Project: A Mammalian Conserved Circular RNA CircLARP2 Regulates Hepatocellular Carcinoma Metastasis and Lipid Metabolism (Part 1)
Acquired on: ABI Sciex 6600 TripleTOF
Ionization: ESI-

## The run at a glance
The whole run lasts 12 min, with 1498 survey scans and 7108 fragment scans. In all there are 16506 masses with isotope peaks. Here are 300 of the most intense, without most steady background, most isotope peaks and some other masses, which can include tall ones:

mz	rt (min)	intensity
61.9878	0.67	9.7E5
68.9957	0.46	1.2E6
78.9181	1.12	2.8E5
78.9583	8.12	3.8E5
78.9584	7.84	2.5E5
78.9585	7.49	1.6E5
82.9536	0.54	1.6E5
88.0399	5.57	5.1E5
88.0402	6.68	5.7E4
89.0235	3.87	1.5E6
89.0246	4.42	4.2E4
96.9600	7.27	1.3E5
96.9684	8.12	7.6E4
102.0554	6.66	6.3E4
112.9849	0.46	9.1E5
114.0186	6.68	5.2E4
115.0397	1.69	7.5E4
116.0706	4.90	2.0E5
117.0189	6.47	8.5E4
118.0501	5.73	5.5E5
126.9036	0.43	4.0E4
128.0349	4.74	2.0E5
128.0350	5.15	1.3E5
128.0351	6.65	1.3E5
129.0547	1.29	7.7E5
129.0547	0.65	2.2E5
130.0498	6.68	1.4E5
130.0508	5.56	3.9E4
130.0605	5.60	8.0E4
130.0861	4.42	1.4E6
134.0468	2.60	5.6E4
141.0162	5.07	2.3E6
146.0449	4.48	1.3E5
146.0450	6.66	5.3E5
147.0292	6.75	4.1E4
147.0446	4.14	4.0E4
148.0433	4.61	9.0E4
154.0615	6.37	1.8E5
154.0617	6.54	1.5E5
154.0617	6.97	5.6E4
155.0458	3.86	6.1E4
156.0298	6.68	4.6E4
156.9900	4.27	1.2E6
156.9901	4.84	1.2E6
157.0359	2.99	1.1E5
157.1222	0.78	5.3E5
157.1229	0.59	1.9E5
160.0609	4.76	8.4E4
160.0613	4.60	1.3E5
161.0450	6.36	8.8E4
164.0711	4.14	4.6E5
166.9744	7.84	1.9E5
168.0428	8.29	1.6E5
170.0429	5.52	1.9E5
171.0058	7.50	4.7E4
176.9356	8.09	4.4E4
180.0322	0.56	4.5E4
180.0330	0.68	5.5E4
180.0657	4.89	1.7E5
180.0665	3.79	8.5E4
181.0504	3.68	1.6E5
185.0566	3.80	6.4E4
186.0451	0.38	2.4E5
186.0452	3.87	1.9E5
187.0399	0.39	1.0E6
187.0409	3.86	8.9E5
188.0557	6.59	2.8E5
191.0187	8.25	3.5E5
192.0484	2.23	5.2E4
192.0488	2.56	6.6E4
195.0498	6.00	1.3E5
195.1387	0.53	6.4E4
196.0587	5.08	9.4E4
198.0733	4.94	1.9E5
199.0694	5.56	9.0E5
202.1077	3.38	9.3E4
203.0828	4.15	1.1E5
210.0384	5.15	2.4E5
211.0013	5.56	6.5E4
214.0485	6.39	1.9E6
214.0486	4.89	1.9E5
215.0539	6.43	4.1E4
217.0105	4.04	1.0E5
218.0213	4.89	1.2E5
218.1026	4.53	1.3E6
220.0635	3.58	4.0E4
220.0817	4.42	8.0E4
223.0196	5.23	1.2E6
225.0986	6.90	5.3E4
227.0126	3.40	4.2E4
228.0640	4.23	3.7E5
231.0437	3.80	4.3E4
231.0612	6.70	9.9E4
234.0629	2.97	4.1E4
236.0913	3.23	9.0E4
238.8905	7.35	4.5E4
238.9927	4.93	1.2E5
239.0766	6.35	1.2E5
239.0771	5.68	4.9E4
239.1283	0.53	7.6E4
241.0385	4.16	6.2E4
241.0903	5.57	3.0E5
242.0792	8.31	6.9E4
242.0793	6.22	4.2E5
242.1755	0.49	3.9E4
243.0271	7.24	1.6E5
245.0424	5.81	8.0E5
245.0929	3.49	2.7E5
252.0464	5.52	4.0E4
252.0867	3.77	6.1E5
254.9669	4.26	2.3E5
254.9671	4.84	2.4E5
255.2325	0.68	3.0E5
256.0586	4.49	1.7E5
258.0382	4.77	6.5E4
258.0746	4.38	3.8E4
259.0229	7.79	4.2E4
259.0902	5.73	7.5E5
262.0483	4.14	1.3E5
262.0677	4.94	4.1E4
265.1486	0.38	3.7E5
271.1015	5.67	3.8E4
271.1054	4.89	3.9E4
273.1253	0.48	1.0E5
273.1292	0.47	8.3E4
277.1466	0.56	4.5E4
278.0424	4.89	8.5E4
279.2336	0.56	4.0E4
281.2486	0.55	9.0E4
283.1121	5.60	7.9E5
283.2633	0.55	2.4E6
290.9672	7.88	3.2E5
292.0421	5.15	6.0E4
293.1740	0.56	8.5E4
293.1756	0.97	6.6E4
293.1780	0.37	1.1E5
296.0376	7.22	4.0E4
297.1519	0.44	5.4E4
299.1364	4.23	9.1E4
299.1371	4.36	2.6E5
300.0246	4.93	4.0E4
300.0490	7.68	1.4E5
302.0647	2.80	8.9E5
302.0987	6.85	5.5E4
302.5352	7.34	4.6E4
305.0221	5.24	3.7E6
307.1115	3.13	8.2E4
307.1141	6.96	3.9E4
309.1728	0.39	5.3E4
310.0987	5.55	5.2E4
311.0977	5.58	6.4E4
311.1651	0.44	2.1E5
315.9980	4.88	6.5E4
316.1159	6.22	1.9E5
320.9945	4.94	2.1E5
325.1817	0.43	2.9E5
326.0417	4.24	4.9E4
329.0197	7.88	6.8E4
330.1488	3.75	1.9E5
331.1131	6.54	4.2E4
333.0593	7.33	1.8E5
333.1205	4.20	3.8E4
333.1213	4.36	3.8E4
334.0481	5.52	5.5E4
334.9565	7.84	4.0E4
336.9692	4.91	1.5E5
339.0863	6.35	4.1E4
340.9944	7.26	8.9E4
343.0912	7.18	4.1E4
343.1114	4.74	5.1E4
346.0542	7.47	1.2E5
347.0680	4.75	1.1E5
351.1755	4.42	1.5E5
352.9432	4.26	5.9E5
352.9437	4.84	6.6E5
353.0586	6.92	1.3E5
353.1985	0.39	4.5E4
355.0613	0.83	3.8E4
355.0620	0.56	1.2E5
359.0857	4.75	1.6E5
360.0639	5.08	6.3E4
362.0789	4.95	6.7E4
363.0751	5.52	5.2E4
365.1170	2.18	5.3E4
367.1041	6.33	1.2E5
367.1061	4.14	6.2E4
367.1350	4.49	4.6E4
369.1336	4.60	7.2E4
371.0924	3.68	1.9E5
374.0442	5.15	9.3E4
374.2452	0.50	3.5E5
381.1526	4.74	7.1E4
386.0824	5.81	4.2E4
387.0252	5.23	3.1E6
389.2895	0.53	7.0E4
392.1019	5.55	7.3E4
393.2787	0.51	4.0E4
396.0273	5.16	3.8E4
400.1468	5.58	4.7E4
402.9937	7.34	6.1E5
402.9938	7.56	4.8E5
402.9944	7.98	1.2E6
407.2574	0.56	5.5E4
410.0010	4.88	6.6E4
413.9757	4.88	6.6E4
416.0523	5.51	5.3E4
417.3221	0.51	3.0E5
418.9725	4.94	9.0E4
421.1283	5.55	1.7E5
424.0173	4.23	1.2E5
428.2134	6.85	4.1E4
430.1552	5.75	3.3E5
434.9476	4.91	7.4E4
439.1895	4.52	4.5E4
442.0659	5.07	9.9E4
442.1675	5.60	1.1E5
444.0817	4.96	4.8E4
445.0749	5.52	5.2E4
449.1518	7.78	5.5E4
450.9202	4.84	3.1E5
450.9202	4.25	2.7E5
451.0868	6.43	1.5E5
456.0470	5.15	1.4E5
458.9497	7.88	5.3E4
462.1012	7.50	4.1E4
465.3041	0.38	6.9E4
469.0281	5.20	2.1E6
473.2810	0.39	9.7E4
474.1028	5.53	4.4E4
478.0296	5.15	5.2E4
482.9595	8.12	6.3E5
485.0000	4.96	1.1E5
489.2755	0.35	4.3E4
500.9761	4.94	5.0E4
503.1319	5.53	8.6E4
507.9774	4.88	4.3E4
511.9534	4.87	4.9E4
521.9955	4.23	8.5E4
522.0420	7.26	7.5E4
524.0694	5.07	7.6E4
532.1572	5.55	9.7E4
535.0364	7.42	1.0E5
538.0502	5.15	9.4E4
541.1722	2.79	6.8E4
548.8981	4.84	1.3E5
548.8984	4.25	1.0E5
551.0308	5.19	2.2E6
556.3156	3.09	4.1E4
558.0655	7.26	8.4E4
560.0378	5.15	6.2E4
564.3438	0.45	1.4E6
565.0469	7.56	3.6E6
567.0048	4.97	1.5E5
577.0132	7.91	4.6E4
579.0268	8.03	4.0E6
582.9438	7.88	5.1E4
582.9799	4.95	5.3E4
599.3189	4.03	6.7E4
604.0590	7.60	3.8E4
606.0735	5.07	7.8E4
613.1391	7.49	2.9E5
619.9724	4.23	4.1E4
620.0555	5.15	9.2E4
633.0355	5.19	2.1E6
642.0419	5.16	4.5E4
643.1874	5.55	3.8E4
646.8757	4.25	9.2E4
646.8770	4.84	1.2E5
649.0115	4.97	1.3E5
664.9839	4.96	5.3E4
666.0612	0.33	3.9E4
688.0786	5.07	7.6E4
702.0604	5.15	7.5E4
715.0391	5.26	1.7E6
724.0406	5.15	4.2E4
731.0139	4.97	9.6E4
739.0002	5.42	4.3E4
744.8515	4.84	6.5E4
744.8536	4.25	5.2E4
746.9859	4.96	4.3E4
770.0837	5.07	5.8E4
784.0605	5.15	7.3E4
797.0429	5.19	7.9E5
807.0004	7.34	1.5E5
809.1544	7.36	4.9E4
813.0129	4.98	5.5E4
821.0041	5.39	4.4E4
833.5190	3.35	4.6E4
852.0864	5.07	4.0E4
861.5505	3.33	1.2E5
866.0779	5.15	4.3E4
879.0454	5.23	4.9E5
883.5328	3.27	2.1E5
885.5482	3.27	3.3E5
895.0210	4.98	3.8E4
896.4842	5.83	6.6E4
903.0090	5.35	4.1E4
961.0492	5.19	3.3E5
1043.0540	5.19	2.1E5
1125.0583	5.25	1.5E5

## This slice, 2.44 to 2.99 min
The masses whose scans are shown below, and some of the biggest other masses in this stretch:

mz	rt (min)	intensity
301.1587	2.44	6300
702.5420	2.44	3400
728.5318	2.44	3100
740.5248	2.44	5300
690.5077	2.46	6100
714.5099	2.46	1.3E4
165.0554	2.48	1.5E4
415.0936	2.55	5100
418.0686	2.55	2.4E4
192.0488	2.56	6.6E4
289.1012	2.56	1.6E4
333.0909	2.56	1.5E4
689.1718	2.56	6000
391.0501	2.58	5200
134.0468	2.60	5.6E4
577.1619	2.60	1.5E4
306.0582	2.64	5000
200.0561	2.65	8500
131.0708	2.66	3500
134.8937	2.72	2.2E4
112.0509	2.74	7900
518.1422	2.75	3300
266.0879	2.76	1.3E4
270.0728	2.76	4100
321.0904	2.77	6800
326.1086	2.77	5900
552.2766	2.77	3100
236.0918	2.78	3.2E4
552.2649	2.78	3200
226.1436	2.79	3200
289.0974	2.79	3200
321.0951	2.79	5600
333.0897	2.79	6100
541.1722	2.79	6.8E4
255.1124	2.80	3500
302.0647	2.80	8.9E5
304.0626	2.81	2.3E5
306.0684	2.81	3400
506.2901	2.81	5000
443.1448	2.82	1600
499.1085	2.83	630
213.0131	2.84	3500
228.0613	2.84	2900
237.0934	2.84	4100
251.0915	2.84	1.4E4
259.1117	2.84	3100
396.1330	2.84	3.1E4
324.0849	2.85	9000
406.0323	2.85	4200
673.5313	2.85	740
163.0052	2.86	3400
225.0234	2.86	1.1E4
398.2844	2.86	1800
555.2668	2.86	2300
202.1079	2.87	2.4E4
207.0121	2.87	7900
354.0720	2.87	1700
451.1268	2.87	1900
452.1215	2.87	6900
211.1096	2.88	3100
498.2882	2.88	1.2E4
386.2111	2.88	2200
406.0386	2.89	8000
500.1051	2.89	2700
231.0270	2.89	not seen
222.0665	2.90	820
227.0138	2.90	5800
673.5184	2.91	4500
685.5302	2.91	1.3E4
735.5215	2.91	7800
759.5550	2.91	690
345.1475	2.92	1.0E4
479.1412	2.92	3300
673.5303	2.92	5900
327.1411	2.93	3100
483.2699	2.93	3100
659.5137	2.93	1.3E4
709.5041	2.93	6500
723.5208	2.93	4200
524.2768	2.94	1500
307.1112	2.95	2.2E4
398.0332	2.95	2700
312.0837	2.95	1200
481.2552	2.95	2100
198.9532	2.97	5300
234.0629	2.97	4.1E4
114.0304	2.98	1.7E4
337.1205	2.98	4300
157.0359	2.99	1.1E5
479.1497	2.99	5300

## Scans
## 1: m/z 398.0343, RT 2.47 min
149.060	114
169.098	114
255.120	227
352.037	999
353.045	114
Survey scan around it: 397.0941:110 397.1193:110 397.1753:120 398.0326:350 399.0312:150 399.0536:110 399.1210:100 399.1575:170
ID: Ranked ion formulas (unconfirmed): C16H15BrF2N3O2- 0.14. The spectrum may be mixed.

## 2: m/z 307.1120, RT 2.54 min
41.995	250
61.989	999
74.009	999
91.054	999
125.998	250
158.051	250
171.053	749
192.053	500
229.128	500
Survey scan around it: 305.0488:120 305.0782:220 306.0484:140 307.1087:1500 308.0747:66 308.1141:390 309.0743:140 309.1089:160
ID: Ion formula probably C15H19N2O3S-.

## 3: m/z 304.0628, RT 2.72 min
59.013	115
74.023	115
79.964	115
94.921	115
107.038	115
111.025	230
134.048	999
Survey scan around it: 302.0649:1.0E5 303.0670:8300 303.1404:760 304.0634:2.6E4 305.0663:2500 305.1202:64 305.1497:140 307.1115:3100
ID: [M+Cl]- of C10H13N5O4, probably Adenosine, Nc1ncnc2c1ncn2C1OC(CO)C(O)C1O. The selected precursor is its M+2 isotope peak.

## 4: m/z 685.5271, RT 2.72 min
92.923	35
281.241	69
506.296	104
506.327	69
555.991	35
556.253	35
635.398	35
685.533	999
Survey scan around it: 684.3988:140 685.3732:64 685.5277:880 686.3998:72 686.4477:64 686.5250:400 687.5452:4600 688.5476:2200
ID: Ion formula probably C38H74N2O6P-. A better scan would help confirm this.

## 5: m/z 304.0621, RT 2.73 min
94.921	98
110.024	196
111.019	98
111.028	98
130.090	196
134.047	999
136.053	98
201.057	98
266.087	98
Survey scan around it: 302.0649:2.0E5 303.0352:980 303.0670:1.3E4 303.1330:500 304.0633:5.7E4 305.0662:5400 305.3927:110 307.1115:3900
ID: [M+Cl]- of C10H13N5O4; a weak lead is Adenosine, Nc1ncnc2c1ncn2C1OC(CO)C(O)C1O or something close to it. The selected precursor is its M+2 isotope peak.

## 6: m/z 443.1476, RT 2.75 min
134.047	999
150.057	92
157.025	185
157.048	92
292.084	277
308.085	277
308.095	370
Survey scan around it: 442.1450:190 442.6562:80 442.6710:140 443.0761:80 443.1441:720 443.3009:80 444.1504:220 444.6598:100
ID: No confident match or formula.

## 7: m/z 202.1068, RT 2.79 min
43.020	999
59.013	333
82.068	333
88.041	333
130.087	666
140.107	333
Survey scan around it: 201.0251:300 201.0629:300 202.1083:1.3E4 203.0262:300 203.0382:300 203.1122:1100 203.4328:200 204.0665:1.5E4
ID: Composition C9H16NO4-; not identified further. A better scan would help confirm this.

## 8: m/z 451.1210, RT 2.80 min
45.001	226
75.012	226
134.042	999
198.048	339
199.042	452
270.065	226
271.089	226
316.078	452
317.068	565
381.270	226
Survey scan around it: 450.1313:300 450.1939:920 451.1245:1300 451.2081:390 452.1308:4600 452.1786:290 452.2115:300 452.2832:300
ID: Unknown.

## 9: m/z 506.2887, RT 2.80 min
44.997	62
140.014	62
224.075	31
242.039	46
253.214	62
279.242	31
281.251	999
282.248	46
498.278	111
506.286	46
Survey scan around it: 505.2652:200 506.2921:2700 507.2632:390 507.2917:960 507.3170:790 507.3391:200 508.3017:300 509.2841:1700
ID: Peaks explained: 281.251 C18H33O2-, 44.997 CHO2-. C24H45NO8P-; most likely C24H46NO8P as [M-H]-. No structure assigned.
Possible structures for C24H46NO8P [M-H]- (probability): CCCCCCCCC=CCCCCCCCC(=O)OCC(COP(=O)(O)OCCN)OC=O (in silico): 15%; CCCCCCCCC=CCCCCCCCC(=O)OC(COC=O)COP(=O)(O)OCCN (in silico): 8%; not listed: 77%

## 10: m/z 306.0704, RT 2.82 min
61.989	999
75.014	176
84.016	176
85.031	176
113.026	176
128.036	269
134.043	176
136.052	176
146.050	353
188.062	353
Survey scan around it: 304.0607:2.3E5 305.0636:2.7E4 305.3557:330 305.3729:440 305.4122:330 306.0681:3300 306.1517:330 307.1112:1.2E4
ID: Fragments with one fitting formula: 113.026 C5H5O3-. Possible markers: 113.026 (hexuronic acid or hexose fragment).

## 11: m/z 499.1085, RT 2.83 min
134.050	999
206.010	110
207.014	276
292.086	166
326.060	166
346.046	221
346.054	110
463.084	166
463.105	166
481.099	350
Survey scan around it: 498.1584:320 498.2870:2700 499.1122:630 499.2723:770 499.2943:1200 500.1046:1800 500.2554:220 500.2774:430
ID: Ranked ion formulas (unconfirmed): C15H24N4O13P- 0.35; C26H19N4O5S- 0.16. Losses from the precursor: H2O to 481.099. The spectrum may be mixed.

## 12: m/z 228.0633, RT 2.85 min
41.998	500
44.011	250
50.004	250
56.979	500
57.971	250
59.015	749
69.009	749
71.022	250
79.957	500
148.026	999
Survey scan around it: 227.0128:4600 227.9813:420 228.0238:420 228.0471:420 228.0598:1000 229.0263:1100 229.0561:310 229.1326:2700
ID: Ion formula probably C11H11NNaO3-. This ion alone may not settle the call. Much of the strong signal is not assigned to this ion.

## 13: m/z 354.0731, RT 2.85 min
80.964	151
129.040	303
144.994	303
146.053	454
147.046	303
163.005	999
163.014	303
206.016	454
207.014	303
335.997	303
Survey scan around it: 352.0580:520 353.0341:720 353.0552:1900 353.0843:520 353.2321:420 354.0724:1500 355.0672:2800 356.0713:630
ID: Assigned product ions: 146.053 C5H6F2N3-, 144.994 C6H3F2S-. Level 4: C15H15F2N3O3S | [M-H]-.

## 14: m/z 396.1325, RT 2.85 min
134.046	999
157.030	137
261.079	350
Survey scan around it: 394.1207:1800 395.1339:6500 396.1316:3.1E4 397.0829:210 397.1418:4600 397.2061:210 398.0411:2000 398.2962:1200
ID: Ranked ion formulas (unconfirmed): C15H26NO9S- 0.43.

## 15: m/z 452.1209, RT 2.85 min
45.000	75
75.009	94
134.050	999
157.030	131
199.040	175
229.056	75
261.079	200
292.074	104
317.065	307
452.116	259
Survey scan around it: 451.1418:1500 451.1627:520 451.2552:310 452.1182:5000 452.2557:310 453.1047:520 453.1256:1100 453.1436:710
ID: Fragments with one fitting formula: 75.009 C2H3O3-.

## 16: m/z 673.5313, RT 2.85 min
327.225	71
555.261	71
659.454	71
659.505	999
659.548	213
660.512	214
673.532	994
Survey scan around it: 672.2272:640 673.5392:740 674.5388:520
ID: Ion formula probably C37H74N2O6P-. Much of the strong signal is not assigned to this ion.

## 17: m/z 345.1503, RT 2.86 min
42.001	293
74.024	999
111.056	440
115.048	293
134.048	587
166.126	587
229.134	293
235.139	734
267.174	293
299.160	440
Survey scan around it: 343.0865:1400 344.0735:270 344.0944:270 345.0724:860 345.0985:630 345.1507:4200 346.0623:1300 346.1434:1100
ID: Fragments with one fitting formula: 111.056 C5H7N2O-, 74.024 C2H4NO2-. Possible markers: 74.024 (glycinate).

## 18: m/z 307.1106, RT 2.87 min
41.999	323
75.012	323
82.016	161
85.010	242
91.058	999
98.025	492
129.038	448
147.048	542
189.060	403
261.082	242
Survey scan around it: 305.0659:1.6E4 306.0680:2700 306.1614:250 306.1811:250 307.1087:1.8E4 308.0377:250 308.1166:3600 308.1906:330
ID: [M-H]- of C15H20N2O3S; best candidate, uncertain: benzylpenilloic acid, CC1(C)SC(CNC(=O)Cc2ccccc2)NC1C(=O)O. A better scan would help confirm this.
Possible structures for C15H20N2O3S [M-H]- (probability): benzylpenilloic acid, CC1(C)SC(CNC(=O)Cc2ccccc2)NC1C(=O)O: 66%; not listed: 34%

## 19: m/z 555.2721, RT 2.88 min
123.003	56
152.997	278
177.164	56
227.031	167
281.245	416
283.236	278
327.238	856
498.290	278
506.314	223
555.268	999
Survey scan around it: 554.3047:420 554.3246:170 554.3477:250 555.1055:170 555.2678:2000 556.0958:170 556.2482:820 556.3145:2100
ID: Assigned product ions: 227.031 C6H12O7P-, 177.164 C13H21-. Composition C28H44O9P-; not identified further.

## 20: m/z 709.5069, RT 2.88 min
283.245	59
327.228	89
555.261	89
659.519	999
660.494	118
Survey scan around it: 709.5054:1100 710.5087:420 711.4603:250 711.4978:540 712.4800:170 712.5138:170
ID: Ion formula probably C37H75ClN2O6P-. This ion alone may not settle the call.

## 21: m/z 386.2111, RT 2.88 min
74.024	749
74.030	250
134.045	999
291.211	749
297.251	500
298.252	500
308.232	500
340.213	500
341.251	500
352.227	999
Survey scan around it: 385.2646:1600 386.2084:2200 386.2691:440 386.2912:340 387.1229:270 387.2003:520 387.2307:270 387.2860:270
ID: C18H32N3O4S-; most likely C18H33N3O4S as [M-H]-. No structure assigned. Likely class: Carboxylic acids and derivatives. A better scan would help confirm this.

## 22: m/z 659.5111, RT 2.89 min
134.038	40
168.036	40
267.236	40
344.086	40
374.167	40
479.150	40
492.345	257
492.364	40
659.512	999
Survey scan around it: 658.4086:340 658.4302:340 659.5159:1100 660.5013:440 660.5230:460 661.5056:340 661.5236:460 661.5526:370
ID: Tentatively the lipid SM 31:1;O2 (C36H73N2O6P, [M-H]-). A better scan would help confirm this.

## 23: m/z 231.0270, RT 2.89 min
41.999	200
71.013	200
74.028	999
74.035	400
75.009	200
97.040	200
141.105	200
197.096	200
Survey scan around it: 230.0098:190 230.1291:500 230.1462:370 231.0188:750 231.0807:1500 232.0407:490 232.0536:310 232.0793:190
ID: Fragments with one fitting formula: 75.009 C2H3O3-, 71.013 C3H3O2-.

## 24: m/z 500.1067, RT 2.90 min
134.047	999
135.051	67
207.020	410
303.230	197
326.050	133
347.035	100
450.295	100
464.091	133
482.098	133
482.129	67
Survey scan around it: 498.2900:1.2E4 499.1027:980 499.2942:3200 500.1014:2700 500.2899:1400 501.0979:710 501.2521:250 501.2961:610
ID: Ranked ion formulas (unconfirmed): C24H20F2N3O5S- 0.25. Losses from the precursor: H2O to 482.098.

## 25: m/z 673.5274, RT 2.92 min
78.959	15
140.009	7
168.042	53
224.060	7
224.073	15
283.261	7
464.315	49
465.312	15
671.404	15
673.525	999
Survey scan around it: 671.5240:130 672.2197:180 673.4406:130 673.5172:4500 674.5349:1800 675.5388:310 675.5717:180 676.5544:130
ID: Ion formula probably C37H74N2O6P-.

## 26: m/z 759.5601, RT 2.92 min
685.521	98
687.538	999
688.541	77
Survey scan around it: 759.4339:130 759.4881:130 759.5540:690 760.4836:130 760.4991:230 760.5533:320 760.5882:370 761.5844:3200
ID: Ion formula probably C41H80N2O8P-. A better scan would help confirm this.

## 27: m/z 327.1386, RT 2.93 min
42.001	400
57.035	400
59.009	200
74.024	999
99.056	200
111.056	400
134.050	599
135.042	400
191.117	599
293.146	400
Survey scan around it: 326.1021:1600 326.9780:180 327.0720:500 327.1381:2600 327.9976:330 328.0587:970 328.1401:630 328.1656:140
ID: Fragments with one fitting formula: 111.056 C5H7N2O-, 74.024 C2H4NO2-, 57.035 C3H5O-. Possible markers: 74.024 (glycinate).

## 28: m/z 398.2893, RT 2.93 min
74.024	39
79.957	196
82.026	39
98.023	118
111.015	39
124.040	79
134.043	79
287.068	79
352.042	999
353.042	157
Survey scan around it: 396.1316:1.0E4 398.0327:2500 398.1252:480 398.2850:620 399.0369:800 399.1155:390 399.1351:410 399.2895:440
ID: Ion formula probably C22H40NO5-. A better scan would help confirm this. Much of the strong signal is not assigned to this ion.

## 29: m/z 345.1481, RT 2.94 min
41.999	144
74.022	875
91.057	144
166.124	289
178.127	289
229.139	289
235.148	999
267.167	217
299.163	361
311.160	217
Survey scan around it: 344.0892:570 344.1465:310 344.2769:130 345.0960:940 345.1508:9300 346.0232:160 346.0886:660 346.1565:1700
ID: Losses from the precursor: H2S to 311.160.

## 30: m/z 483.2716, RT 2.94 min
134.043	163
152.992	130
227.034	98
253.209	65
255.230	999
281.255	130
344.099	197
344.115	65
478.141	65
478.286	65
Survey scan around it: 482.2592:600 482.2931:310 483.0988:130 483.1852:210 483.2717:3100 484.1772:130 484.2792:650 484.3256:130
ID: Composition C22H44O9P-; not identified further. Much of the strong signal is not assigned to this ion.

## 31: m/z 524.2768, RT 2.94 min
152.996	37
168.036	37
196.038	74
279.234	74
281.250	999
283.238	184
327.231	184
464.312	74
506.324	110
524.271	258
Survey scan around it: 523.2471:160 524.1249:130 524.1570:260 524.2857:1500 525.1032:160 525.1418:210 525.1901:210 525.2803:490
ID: Assigned product ions: 281.250 C18H33O2-, 196.038 C5H11NO5P-. Lipid: LPE 22:6 (C27H44NO7P, [M-H]-). Double-bond position and branching are not determined.

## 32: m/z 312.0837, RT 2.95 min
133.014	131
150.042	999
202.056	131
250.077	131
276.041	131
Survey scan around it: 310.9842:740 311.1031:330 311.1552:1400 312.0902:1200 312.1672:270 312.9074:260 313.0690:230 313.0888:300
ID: Ranked ion formulas (unconfirmed): C13H18N3O2S2- 0.42; C10H19NO8P- 0.12.

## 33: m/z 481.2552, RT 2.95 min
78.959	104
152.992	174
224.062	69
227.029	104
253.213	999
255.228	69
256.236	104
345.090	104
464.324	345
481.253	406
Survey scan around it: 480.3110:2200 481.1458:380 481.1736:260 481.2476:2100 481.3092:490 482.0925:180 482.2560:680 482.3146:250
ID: Ion formula probably C22H42O9P-. Much of the strong signal is not assigned to this ion.

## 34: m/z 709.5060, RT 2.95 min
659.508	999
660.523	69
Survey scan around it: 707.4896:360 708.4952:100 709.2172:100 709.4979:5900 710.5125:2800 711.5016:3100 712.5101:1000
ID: Ion formula probably C37H75ClN2O6P-. This ion alone may not settle the call.

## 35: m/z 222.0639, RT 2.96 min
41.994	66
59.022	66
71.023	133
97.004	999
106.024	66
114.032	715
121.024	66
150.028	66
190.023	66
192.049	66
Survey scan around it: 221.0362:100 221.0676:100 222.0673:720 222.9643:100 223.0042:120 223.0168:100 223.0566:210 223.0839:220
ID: Composition C8H8N5O3-; not identified further. A better scan would help confirm this.

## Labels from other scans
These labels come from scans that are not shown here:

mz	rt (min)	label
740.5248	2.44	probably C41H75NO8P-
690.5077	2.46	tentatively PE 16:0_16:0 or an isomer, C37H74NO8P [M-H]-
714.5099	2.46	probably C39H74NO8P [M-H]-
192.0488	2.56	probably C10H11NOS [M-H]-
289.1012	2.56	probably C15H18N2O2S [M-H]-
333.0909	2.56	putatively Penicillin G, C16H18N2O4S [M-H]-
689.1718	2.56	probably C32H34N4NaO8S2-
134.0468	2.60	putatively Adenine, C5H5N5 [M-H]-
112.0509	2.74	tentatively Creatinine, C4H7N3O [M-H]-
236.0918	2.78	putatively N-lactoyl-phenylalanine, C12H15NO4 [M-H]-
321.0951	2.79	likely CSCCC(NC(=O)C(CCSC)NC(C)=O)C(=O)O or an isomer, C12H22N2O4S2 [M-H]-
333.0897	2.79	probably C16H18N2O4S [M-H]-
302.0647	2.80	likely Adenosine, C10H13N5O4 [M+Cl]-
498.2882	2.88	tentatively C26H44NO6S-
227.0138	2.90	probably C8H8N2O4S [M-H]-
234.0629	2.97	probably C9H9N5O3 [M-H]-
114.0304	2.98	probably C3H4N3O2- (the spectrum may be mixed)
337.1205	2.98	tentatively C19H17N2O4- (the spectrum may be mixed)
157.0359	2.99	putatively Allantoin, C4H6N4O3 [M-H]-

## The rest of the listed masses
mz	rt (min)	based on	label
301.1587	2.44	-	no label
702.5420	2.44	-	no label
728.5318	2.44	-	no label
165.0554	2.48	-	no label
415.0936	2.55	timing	probably [M-H+CH3COONa]- of the molecule that gives 333.0909 (putatively Penicillin G)
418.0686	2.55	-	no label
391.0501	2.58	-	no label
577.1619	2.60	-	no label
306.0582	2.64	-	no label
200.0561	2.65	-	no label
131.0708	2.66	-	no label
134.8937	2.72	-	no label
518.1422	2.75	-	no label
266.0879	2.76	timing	probably [M-H]- of the molecule that gives 302.0647 (likely Adenosine)
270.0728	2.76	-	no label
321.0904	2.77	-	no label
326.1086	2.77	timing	probably [M+CH3COO]- of the molecule that gives 302.0647 (likely Adenosine)
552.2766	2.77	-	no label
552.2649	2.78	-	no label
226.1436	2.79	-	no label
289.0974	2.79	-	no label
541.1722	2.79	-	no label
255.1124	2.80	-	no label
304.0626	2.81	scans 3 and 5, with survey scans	probably an isotope peak of 302.0647
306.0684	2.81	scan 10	no label
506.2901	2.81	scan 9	probably C24H46NO8P [M-H]-
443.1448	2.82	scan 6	no label
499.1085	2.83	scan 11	no label
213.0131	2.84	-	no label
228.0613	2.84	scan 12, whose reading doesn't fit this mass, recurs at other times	no label (perhaps background, or a peak's tail)
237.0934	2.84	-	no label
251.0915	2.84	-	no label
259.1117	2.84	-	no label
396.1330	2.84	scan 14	no label
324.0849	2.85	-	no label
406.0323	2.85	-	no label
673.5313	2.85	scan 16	tentatively C37H74N2O6P- (the spectrum may be mixed)
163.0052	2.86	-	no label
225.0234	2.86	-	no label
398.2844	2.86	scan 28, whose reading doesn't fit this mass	no label
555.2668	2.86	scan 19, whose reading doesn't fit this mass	no label
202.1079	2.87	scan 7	probably C9H16NO4-
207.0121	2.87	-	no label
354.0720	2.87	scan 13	probably C15H15F2N3O3S [M-H]-
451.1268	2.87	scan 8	no label
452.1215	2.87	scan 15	no label
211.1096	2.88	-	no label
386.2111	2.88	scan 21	probably C18H33N3O4S [M-H]-
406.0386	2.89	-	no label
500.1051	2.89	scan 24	no label
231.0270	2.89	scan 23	no label
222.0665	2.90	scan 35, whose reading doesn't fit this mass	no label
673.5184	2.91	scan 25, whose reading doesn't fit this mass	no label
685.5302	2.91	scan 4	tentatively C38H74N2O6P-
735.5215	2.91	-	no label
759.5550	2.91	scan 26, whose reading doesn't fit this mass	no label
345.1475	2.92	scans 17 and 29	no label
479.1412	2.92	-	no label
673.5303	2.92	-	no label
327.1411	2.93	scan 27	no label
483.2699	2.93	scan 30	probably C22H44O9P- (the spectrum may be mixed)
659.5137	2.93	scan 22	tentatively SM 31:1;O2, C36H73N2O6P [M-H]-
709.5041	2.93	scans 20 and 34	tentatively C37H75ClN2O6P-
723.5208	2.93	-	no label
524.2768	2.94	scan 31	LPE 22:6, C27H44NO7P [M-H]-
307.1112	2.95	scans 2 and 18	tentatively benzylpenilloic acid, C15H20N2O3S [M-H]-
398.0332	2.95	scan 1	no label
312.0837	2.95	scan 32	no label
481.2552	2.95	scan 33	tentatively C22H42O9P- (the spectrum may be mixed)
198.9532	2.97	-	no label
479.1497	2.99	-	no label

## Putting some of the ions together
- At 2.56 min, 2 masses probably come from one molecule, putatively Penicillin G (C16H18N2O4S): 333.0909 [M-H]- and 415.0936 [M-H+CH3COONa]-.
- At 2.80 min, 3 masses probably come from one molecule, likely Adenosine (C10H13N5O4): 302.0647 [M+Cl]-, 266.0879 [M-H]- and 326.1086 [M+CH3COO]-.